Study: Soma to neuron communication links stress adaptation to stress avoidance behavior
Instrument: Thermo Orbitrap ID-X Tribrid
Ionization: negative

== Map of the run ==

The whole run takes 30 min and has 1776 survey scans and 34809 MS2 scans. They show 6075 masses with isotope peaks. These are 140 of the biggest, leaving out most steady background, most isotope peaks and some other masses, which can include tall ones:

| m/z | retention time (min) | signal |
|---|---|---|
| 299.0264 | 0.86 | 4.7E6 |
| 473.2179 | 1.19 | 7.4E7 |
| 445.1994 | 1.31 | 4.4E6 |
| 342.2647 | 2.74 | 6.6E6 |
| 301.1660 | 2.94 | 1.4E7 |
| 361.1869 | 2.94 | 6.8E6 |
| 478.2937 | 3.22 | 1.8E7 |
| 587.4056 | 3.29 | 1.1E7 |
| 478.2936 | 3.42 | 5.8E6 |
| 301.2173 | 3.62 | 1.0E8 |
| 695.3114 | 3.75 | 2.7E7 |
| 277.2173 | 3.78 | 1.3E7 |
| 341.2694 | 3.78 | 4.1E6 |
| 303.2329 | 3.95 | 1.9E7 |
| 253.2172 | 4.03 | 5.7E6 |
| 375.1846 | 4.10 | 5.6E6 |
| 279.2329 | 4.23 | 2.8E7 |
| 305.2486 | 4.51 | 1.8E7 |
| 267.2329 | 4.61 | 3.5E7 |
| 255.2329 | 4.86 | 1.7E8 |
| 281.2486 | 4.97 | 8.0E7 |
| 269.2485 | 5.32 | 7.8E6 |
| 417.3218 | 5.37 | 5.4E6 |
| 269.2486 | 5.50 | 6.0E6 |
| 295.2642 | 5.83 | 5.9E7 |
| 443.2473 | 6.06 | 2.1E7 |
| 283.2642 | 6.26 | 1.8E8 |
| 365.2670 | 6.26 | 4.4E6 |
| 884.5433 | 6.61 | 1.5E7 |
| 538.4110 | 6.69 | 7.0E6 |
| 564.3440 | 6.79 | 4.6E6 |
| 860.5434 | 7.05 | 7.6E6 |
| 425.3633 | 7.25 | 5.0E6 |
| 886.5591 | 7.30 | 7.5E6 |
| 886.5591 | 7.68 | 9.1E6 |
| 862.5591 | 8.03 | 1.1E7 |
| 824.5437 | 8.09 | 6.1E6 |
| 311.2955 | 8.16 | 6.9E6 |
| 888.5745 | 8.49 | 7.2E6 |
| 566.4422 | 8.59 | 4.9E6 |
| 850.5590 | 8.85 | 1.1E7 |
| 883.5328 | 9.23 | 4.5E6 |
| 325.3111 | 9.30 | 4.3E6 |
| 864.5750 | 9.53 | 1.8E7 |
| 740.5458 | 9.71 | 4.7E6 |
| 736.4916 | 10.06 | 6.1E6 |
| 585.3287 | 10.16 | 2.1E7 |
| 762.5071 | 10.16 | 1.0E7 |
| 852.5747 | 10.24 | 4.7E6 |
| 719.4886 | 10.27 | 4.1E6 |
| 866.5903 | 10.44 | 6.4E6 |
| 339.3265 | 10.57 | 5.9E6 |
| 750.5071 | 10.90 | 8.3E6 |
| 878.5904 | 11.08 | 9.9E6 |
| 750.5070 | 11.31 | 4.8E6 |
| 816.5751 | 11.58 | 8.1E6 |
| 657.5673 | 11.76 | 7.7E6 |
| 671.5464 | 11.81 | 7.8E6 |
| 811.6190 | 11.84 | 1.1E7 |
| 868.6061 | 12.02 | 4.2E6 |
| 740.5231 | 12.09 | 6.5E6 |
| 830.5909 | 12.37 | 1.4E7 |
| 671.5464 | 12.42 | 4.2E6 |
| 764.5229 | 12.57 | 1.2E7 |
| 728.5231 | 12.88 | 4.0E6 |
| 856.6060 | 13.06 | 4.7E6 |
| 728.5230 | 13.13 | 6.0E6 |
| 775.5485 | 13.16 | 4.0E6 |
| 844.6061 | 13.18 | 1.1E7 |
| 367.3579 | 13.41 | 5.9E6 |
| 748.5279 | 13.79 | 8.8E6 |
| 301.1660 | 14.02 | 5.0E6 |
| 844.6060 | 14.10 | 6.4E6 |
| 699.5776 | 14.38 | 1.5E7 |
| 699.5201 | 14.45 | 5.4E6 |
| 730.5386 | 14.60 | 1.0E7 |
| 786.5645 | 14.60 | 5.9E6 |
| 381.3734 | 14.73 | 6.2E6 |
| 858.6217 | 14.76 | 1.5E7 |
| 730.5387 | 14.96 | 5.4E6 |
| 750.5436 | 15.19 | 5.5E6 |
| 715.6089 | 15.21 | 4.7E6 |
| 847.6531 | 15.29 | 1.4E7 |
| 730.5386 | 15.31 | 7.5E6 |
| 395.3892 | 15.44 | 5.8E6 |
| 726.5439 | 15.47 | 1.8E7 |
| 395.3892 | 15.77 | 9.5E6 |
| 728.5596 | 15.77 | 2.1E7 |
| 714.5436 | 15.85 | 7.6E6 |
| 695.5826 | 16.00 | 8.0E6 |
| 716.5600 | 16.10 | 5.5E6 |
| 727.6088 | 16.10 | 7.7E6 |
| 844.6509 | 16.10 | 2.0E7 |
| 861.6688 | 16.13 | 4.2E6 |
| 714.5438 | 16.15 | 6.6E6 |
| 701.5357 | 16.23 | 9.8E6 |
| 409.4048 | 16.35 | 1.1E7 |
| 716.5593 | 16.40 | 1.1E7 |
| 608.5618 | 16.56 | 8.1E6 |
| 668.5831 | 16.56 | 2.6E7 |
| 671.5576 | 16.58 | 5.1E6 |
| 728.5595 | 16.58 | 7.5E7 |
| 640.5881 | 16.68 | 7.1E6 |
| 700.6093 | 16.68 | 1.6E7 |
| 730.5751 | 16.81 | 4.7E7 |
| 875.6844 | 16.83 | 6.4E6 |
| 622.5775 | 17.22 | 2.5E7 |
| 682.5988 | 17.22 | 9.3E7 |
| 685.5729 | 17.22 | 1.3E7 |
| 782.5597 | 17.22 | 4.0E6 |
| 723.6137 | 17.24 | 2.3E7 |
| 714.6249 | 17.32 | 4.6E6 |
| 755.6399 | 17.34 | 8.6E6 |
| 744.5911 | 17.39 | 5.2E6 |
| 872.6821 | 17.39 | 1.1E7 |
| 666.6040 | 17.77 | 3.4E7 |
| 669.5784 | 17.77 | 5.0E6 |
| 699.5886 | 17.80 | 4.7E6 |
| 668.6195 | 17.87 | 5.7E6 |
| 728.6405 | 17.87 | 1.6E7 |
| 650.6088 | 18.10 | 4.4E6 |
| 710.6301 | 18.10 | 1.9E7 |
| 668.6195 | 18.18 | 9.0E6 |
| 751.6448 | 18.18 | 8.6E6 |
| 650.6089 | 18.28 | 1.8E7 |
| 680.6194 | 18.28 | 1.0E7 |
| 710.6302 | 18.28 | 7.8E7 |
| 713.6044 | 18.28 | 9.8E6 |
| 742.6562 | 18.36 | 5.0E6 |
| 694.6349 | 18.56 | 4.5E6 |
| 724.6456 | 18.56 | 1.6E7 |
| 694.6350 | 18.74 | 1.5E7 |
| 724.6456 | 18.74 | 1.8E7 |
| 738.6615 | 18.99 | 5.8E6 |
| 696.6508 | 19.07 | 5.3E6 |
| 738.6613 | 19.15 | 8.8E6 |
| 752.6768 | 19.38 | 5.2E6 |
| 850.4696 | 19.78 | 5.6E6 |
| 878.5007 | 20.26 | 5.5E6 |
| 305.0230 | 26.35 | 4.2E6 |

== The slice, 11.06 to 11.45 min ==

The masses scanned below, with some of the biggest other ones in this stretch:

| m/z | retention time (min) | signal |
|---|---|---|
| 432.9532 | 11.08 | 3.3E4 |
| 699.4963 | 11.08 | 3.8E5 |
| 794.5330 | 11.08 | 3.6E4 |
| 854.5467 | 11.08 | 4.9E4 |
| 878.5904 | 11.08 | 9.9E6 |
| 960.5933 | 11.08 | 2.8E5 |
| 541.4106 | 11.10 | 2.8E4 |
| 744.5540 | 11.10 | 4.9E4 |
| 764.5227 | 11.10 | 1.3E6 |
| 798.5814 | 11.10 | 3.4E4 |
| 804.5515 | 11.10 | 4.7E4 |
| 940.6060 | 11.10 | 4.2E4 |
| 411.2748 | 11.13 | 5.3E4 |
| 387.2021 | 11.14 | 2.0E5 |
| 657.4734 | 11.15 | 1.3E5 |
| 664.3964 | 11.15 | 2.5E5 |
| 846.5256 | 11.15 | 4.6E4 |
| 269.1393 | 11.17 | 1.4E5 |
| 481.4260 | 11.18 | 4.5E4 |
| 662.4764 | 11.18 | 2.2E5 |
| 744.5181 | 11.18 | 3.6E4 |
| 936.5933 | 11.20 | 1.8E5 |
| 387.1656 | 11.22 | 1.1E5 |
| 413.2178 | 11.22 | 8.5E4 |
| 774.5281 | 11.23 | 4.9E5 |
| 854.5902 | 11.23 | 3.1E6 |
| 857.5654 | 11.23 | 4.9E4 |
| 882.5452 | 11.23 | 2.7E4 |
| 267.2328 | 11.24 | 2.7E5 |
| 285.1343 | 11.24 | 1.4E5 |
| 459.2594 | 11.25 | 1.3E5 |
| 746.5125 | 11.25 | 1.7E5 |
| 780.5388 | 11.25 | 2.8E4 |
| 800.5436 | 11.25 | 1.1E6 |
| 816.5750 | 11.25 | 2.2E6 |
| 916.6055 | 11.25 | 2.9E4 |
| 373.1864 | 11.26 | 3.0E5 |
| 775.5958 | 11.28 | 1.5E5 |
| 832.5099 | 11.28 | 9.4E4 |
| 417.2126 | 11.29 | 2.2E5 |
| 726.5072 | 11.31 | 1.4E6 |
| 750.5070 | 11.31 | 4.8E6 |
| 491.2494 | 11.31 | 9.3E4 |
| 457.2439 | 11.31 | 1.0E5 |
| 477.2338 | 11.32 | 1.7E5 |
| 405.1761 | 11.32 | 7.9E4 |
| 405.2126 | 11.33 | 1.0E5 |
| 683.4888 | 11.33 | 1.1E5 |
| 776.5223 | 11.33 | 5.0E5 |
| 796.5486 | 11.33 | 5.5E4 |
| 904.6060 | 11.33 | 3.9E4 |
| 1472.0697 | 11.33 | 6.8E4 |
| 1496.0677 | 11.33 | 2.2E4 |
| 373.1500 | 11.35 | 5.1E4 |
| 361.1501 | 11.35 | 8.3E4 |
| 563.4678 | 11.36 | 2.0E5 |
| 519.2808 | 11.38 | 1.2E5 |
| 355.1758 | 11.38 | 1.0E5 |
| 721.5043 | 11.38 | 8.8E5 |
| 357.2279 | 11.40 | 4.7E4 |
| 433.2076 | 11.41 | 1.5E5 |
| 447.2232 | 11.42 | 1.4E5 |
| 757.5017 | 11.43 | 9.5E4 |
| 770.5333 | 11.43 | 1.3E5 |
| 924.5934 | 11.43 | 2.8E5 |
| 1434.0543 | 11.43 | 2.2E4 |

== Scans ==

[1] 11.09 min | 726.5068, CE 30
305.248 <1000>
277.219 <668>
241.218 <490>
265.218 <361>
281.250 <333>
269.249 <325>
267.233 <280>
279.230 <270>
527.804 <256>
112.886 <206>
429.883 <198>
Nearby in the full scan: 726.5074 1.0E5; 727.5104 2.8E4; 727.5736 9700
Tentative composition C40H73NO8P-.
Assigned peaks: m/z 241.218 C15H29O2-; m/z 265.218 C17H29O2-; m/z 267.233 C17H31O2-; m/z 269.249 C17H33O2-; m/z 305.248 C20H33O2-

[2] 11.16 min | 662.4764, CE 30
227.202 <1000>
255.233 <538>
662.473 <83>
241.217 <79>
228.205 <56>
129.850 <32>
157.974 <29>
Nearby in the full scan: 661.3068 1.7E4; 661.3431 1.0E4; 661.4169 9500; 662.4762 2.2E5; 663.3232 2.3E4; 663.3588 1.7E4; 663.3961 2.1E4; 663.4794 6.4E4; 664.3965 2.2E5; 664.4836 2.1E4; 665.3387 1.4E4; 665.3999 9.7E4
Ion C35H69NO8P-, likely [M-H]- of C35H70NO8P; structure open. Likely class: Glycerophospholipids.
Assigned peaks: m/z 227.202 C14H27O2-; m/z 241.217 C15H29O2-; m/z 255.233 C16H31O2-; m/z 662.473 C35H69NO8P- (precursor)

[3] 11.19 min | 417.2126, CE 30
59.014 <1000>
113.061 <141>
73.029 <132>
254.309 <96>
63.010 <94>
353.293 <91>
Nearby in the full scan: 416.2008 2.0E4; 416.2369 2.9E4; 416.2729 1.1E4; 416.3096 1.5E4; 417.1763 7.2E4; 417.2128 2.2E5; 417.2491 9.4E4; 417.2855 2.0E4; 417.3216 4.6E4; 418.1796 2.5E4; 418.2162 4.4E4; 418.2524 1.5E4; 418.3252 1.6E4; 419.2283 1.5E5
Tentative composition C20H33O9-. The spectrum may be mixed.
Assigned peaks: m/z 59.014 C2H3O2-; m/z 73.029 C3H5O2-; m/z 113.061 C6H9O2-

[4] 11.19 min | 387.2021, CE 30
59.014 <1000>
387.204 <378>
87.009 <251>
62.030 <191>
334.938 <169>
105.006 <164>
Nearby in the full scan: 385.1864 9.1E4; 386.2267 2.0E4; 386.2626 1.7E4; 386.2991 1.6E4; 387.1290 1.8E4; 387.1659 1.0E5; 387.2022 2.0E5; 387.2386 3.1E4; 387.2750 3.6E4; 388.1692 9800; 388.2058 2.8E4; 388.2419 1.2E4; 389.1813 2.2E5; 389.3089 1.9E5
Tentative composition C19H31O8-.
Assigned peaks: m/z 59.014 C2H3O2-; m/z 87.009 C3H3O3-; m/z 387.204 C19H31O8- (precursor)

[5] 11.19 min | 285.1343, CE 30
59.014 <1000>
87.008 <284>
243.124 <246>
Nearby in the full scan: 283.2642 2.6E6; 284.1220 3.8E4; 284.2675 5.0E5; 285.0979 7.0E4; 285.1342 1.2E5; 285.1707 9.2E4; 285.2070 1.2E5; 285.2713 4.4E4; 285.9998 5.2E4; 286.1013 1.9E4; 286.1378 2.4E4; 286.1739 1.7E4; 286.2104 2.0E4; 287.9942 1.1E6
Ion C14H21O6-, likely [M-H]- of C14H22O6; structure open. The spectrum may be mixed.
Assigned peaks: m/z 59.014 C2H3O2-; m/z 87.008 C3H3O3-; m/z 243.124 C12H19O5- (loss of C2H2O)

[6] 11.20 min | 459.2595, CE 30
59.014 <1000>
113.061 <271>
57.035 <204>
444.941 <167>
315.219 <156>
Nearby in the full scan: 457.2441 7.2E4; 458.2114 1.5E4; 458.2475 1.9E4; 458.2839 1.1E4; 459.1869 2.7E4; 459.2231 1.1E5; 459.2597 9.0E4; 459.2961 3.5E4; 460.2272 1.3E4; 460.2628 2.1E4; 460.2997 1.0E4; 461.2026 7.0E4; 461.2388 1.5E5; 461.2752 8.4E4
Tentative composition C23H39O9-. The spectrum may be mixed.
Assigned peaks: m/z 57.035 C3H5O-; m/z 59.014 C2H3O2-; m/z 113.061 C6H9O2-

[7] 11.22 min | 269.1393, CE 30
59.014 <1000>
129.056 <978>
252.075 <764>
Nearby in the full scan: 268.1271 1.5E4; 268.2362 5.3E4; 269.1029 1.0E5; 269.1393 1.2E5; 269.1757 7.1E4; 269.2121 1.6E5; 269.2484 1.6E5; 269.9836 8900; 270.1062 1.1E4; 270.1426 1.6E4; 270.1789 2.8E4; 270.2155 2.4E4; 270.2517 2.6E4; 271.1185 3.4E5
Composition C14H21O5-; not identified further.
Assigned peaks: m/z 59.014 C2H3O2-; m/z 129.056 C6H9O3-

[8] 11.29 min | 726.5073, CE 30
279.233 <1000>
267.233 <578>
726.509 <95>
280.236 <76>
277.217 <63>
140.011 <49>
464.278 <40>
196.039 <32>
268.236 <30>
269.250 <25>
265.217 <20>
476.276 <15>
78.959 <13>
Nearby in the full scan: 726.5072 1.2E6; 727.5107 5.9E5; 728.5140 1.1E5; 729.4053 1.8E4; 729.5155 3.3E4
Lipid: PE 17:1_18:2 (C40H74NO8P, [M-H]-).
Assigned peaks: m/z 140.011 C2H7NO4P-; m/z 267.233 C17H31O2-; m/z 277.217 C18H29O2-; m/z 279.233 C18H31O2-; m/z 726.509 C40H73NO8P- (precursor)

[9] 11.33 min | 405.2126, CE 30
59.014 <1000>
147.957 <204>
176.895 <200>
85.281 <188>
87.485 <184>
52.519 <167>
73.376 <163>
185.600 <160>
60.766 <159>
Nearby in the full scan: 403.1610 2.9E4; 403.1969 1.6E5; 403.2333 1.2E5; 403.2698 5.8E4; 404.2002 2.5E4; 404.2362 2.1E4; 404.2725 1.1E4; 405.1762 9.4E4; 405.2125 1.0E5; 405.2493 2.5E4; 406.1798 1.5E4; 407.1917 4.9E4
Tentative composition C19H33O9-. Some main peaks are unassigned, so the spectrum may be mixed. The spectrum may be mixed.

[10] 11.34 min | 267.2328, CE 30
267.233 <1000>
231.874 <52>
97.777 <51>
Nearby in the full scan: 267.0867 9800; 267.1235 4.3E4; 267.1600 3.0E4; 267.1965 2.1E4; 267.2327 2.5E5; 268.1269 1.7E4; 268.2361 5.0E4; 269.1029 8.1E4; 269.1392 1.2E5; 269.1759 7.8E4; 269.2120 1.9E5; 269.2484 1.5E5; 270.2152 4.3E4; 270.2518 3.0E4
Tentative composition C17H31O2-. A better scan would help confirm this.

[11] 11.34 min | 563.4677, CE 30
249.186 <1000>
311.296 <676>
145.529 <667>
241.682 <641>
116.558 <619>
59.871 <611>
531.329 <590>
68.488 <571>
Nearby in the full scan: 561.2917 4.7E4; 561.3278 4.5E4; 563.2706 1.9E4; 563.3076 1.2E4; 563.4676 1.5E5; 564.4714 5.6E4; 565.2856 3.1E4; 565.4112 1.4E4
Tentative composition C35H63O5-. Some main peaks are unassigned, so the spectrum may be mixed.

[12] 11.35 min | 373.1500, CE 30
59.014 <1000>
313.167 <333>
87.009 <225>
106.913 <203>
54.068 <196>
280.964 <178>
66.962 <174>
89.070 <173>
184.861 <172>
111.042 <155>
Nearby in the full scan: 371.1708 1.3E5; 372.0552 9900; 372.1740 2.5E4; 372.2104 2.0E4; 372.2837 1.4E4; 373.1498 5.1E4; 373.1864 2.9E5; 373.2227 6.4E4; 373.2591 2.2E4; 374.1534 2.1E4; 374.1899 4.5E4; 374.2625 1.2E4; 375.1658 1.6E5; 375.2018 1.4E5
Tentative composition C17H25O9-. The spectrum may be mixed.
Assigned peaks: m/z 59.014 C2H3O2-; m/z 87.009 C3H3O3-

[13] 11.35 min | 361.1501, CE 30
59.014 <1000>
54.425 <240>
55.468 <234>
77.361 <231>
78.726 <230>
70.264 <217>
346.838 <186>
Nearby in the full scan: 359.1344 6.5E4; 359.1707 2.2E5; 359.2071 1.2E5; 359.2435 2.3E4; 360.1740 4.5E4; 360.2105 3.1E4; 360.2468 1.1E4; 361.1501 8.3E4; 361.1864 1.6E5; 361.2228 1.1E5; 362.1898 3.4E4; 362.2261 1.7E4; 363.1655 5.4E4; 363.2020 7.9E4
Composition C16H25O9-; not identified further. A better scan would help confirm this. Some main peaks are unassigned, so the spectrum may be mixed. The spectrum may be mixed.

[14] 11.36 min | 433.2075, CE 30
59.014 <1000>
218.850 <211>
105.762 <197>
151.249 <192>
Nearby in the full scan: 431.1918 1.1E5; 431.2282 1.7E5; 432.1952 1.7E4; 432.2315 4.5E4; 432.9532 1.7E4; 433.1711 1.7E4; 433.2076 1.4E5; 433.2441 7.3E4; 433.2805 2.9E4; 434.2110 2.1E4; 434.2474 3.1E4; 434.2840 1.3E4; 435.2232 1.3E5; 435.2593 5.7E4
Composition C20H33O10-; not identified further. A better scan would help confirm this.
Assigned peaks: m/z 59.014 C2H3O2-

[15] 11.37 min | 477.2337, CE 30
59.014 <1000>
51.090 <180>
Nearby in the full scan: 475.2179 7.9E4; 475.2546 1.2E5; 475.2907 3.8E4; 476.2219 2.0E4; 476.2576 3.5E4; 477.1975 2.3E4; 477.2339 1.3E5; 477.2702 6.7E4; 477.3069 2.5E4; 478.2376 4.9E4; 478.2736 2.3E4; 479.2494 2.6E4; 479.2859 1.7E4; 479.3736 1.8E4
Composition C22H37O11-; not identified further. A better scan would help confirm this.
Assigned peaks: m/z 59.014 C2H3O2-

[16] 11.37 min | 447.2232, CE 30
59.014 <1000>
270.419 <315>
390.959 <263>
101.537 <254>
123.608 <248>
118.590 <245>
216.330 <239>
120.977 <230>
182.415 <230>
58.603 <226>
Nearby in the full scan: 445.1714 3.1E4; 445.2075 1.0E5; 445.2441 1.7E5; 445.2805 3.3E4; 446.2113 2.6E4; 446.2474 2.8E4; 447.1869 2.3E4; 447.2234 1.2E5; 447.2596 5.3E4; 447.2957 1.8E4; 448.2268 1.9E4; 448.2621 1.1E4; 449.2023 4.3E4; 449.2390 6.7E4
Tentative composition C21H35O10-. Some main peaks are unassigned, so the spectrum may be mixed.

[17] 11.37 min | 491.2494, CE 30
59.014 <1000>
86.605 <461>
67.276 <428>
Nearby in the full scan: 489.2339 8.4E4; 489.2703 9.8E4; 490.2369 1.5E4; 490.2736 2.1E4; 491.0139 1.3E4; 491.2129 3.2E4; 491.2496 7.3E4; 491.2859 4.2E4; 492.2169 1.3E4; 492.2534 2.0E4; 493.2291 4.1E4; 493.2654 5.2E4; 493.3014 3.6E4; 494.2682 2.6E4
Tentative composition C23H39O11-. A better scan would help confirm this. The spectrum may be mixed.
Assigned peaks: m/z 59.014 C2H3O2-

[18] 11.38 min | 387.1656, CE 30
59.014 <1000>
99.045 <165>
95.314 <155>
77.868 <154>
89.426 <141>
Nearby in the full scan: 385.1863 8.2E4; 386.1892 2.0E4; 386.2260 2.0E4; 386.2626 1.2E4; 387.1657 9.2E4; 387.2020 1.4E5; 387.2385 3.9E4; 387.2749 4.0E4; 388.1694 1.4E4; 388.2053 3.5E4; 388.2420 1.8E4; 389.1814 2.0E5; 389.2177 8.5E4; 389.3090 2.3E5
Composition C18H27O9-; not identified further. A better scan would help confirm this. The spectrum may be mixed.
Assigned peaks: m/z 59.014 C2H3O2-; m/z 99.045 C5H7O2-

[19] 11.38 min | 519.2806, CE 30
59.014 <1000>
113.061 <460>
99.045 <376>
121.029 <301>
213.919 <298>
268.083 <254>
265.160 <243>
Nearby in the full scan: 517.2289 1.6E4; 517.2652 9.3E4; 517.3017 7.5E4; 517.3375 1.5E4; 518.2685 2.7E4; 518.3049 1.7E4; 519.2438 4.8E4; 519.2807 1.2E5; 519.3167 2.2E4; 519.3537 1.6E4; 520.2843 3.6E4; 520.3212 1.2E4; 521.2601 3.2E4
Tentative composition C25H43O11-. Another ion of the same compound would help confirm this.
Assigned peaks: m/z 59.014 C2H3O2-; m/z 99.045 C5H7O2-; m/z 113.061 C6H9O2-; m/z 121.029 C7H5O2-; m/z 265.160 C19H21O-

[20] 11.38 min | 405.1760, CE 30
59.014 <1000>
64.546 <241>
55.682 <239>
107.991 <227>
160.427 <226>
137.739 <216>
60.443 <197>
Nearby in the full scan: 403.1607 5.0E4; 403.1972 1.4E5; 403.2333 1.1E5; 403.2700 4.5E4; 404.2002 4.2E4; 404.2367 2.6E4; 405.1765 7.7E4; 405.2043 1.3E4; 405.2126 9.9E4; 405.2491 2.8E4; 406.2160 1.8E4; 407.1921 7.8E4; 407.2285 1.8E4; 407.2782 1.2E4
Composition C18H29O10-; not identified further. A better scan would help confirm this. Some main peaks are unassigned, so the spectrum may be mixed. The spectrum may be mixed.

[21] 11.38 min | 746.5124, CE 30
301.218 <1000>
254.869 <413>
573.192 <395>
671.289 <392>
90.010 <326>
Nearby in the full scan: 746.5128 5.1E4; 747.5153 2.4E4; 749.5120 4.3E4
Ion C43H73NO7P-, likely [M-H]- of C43H74NO7P; structure open.
Assigned peaks: m/z 301.218 C20H29O2-

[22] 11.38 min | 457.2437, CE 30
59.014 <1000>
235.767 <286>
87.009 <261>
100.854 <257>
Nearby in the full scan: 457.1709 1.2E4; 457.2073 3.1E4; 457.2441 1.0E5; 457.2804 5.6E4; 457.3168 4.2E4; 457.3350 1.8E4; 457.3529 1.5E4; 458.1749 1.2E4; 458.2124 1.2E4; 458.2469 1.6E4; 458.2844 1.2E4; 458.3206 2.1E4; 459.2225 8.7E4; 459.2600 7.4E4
Tentative composition C23H37O9-. A better scan would help confirm this. The spectrum may be mixed.
Assigned peaks: m/z 59.014 C2H3O2-; m/z 87.009 C3H3O3-

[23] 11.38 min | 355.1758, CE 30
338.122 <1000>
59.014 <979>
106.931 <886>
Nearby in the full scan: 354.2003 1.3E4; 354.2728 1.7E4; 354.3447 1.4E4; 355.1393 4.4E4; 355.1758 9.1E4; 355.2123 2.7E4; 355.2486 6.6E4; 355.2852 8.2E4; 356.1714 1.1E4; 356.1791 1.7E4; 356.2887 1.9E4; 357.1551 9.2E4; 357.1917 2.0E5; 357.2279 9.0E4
Tentative composition C18H27O7-. A better scan would help confirm this. The spectrum may be mixed.

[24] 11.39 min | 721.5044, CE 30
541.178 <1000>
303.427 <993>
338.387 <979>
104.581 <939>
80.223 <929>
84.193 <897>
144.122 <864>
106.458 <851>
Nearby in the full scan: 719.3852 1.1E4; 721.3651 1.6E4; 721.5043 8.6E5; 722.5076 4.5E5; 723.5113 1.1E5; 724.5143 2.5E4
Tentative composition C45H69O7-. A better scan would help confirm this. Some main peaks are unassigned, so the spectrum may be mixed.

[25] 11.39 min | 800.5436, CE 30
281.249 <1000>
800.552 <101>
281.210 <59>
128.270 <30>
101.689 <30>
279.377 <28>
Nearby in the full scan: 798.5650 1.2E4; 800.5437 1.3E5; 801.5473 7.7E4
Tentative composition C43H79NO10P-.
Assigned peaks: m/z 281.249 C18H33O2-; m/z 800.552 C43H79NO10P- (precursor)

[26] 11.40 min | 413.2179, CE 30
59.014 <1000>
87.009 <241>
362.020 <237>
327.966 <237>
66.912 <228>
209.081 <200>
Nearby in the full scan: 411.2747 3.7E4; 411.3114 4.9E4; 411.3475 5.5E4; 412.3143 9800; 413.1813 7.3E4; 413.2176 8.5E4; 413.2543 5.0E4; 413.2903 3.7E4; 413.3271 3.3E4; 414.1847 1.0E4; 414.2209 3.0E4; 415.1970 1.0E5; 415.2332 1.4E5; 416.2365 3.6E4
Tentative composition C21H33O8-. A better scan would help confirm this. The spectrum may be mixed.
Assigned peaks: m/z 59.014 C2H3O2-; m/z 87.009 C3H3O3-

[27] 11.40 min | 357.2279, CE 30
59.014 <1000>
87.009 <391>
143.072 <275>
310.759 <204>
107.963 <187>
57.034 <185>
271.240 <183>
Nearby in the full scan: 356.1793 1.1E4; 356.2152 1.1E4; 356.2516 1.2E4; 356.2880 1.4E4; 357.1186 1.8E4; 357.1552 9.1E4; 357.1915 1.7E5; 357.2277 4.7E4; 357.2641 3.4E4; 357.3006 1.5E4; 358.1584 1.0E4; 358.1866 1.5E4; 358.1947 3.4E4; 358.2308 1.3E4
Tentative composition C19H33O6-. The spectrum may be mixed.
Assigned peaks: m/z 57.034 C3H5O-; m/z 59.014 C2H3O2-; m/z 87.009 C3H3O3-; m/z 143.072 C7H11O3-

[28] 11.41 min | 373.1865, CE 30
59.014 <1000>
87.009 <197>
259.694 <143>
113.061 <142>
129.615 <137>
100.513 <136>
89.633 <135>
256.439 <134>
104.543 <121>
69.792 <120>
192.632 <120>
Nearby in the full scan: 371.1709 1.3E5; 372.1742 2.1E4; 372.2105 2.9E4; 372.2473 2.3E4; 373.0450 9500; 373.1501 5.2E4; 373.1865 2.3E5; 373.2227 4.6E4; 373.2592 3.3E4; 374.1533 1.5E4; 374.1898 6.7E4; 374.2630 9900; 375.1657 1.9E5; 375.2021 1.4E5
Composition C18H29O8-; not identified further.
Assigned peaks: m/z 59.014 C2H3O2-; m/z 87.009 C3H3O3-; m/z 113.061 C6H9O2-

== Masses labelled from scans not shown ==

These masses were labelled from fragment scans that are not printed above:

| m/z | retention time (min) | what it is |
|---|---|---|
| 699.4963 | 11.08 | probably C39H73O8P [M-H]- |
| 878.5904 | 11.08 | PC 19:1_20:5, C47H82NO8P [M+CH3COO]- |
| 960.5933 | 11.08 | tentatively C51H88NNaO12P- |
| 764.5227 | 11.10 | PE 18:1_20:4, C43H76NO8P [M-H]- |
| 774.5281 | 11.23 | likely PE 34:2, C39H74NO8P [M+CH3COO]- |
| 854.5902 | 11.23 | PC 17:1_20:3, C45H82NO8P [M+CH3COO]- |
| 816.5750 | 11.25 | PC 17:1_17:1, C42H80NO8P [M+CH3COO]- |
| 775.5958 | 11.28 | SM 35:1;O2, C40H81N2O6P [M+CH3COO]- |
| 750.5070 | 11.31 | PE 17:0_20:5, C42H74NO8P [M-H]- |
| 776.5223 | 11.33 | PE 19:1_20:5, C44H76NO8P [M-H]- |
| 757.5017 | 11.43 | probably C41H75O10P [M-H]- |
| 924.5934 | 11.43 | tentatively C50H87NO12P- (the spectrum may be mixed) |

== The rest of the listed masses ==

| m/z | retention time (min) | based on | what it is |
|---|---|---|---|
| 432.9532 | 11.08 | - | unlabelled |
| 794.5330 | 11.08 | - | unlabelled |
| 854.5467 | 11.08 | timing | probably [M+Cl]- of the molecule that gives 878.5904 (PC 19:1_20:5) |
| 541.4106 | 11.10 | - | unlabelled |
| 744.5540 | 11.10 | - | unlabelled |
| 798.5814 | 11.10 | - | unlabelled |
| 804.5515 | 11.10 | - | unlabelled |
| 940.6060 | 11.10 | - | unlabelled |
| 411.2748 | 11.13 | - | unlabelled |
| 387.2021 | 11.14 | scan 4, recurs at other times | tentatively C19H31O8- (perhaps background, or a peak's tail) |
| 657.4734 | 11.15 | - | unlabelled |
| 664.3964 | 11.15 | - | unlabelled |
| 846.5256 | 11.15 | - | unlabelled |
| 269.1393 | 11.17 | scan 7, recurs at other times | C14H21O5- (perhaps background, or a peak's tail) |
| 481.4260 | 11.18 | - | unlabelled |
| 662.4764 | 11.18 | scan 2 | probably C35H70NO8P [M-H]- |
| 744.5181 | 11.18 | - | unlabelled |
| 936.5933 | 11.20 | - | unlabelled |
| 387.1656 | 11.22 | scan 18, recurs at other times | probably C18H27O9- (the spectrum may be mixed) (perhaps background, or a peak's tail) |
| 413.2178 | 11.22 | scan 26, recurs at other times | tentatively C21H33O8- (the spectrum may be mixed) (perhaps background, or a peak's tail) |
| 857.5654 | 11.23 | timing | probably [M+NO3]- of the molecule that gives 854.5902 (PC 17:1_20:3) |
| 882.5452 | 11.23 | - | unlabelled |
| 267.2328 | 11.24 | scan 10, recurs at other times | tentatively C17H31O2- (perhaps background, or a peak's tail) |
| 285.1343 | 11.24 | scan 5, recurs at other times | probably C14H22O6 [M-H]- (the spectrum may be mixed) (perhaps background, or a peak's tail) |
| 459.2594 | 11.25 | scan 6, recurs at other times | tentatively C23H39O9- (the spectrum may be mixed) (perhaps background, or a peak's tail) |
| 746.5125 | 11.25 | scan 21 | probably C43H74NO7P [M-H]- |
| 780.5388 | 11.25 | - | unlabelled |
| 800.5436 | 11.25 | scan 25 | tentatively C43H79NO10P- |
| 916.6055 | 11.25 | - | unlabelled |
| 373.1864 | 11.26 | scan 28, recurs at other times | C18H29O8- (perhaps background, or a peak's tail) |
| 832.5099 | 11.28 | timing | probably [M-H+CH3COONa]- of the molecule that gives 750.5070 (PE 17:0_20:5) |
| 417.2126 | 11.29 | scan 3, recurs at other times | tentatively C20H33O9- (the spectrum may be mixed) (perhaps background, or a peak's tail) |
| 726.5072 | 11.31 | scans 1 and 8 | PE 17:1_18:2, C40H74NO8P [M-H]- |
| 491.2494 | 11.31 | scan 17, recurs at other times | tentatively C23H39O11- (the spectrum may be mixed) (perhaps background, or a peak's tail) |
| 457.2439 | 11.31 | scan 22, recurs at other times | tentatively C23H37O9- (the spectrum may be mixed) (perhaps background, or a peak's tail) |
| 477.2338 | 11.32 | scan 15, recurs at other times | probably C22H37O11- (perhaps background, or a peak's tail) |
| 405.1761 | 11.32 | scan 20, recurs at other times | probably C18H29O10- (the spectrum may be mixed) (perhaps background, or a peak's tail) |
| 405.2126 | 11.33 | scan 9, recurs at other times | tentatively C19H33O9- (the spectrum may be mixed) (perhaps background, or a peak's tail) |
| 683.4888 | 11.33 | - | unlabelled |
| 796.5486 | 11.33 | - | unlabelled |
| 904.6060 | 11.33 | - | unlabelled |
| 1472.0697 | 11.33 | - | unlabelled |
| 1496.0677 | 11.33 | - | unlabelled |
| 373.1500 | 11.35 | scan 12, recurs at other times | tentatively C17H25O9- (the spectrum may be mixed) (perhaps background, or a peak's tail) |
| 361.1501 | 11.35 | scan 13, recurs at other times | probably C16H25O9- (the spectrum may be mixed) (perhaps background, or a peak's tail) |
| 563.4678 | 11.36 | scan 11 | tentatively C35H63O5- (the spectrum may be mixed) |
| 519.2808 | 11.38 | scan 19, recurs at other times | tentatively C25H43O11- (perhaps background, or a peak's tail) |
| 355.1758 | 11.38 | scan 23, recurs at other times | tentatively C18H27O7- (the spectrum may be mixed) (perhaps background, or a peak's tail) |
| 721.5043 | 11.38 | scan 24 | tentatively C45H69O7- (the spectrum may be mixed) |
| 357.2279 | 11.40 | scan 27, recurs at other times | tentatively C19H33O6- (the spectrum may be mixed) (perhaps background, or a peak's tail) |
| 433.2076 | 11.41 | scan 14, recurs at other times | probably C20H33O10- (perhaps background, or a peak's tail) |
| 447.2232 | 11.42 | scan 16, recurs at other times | tentatively C21H35O10- (the spectrum may be mixed) (perhaps background, or a peak's tail) |
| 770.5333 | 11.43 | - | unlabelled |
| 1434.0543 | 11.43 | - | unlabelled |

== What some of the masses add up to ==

- At 11.08 min, 2 masses probably come from one molecule, PC 19:1_20:5 (C47H82NO8P): 878.5904 [M+CH3COO]- and 854.5467 [M+Cl]-.
- At 11.23 min, 2 masses probably come from one molecule, PC 17:1_20:3 (C45H82NO8P): 854.5902 [M+CH3COO]- and 857.5654 [M+NO3]-.
- At 11.31 min, 2 masses probably come from one molecule, PE 17:0_20:5 (C42H74NO8P): 750.5070 [M-H]- and 832.5099 [M-H+CH3COONa]-.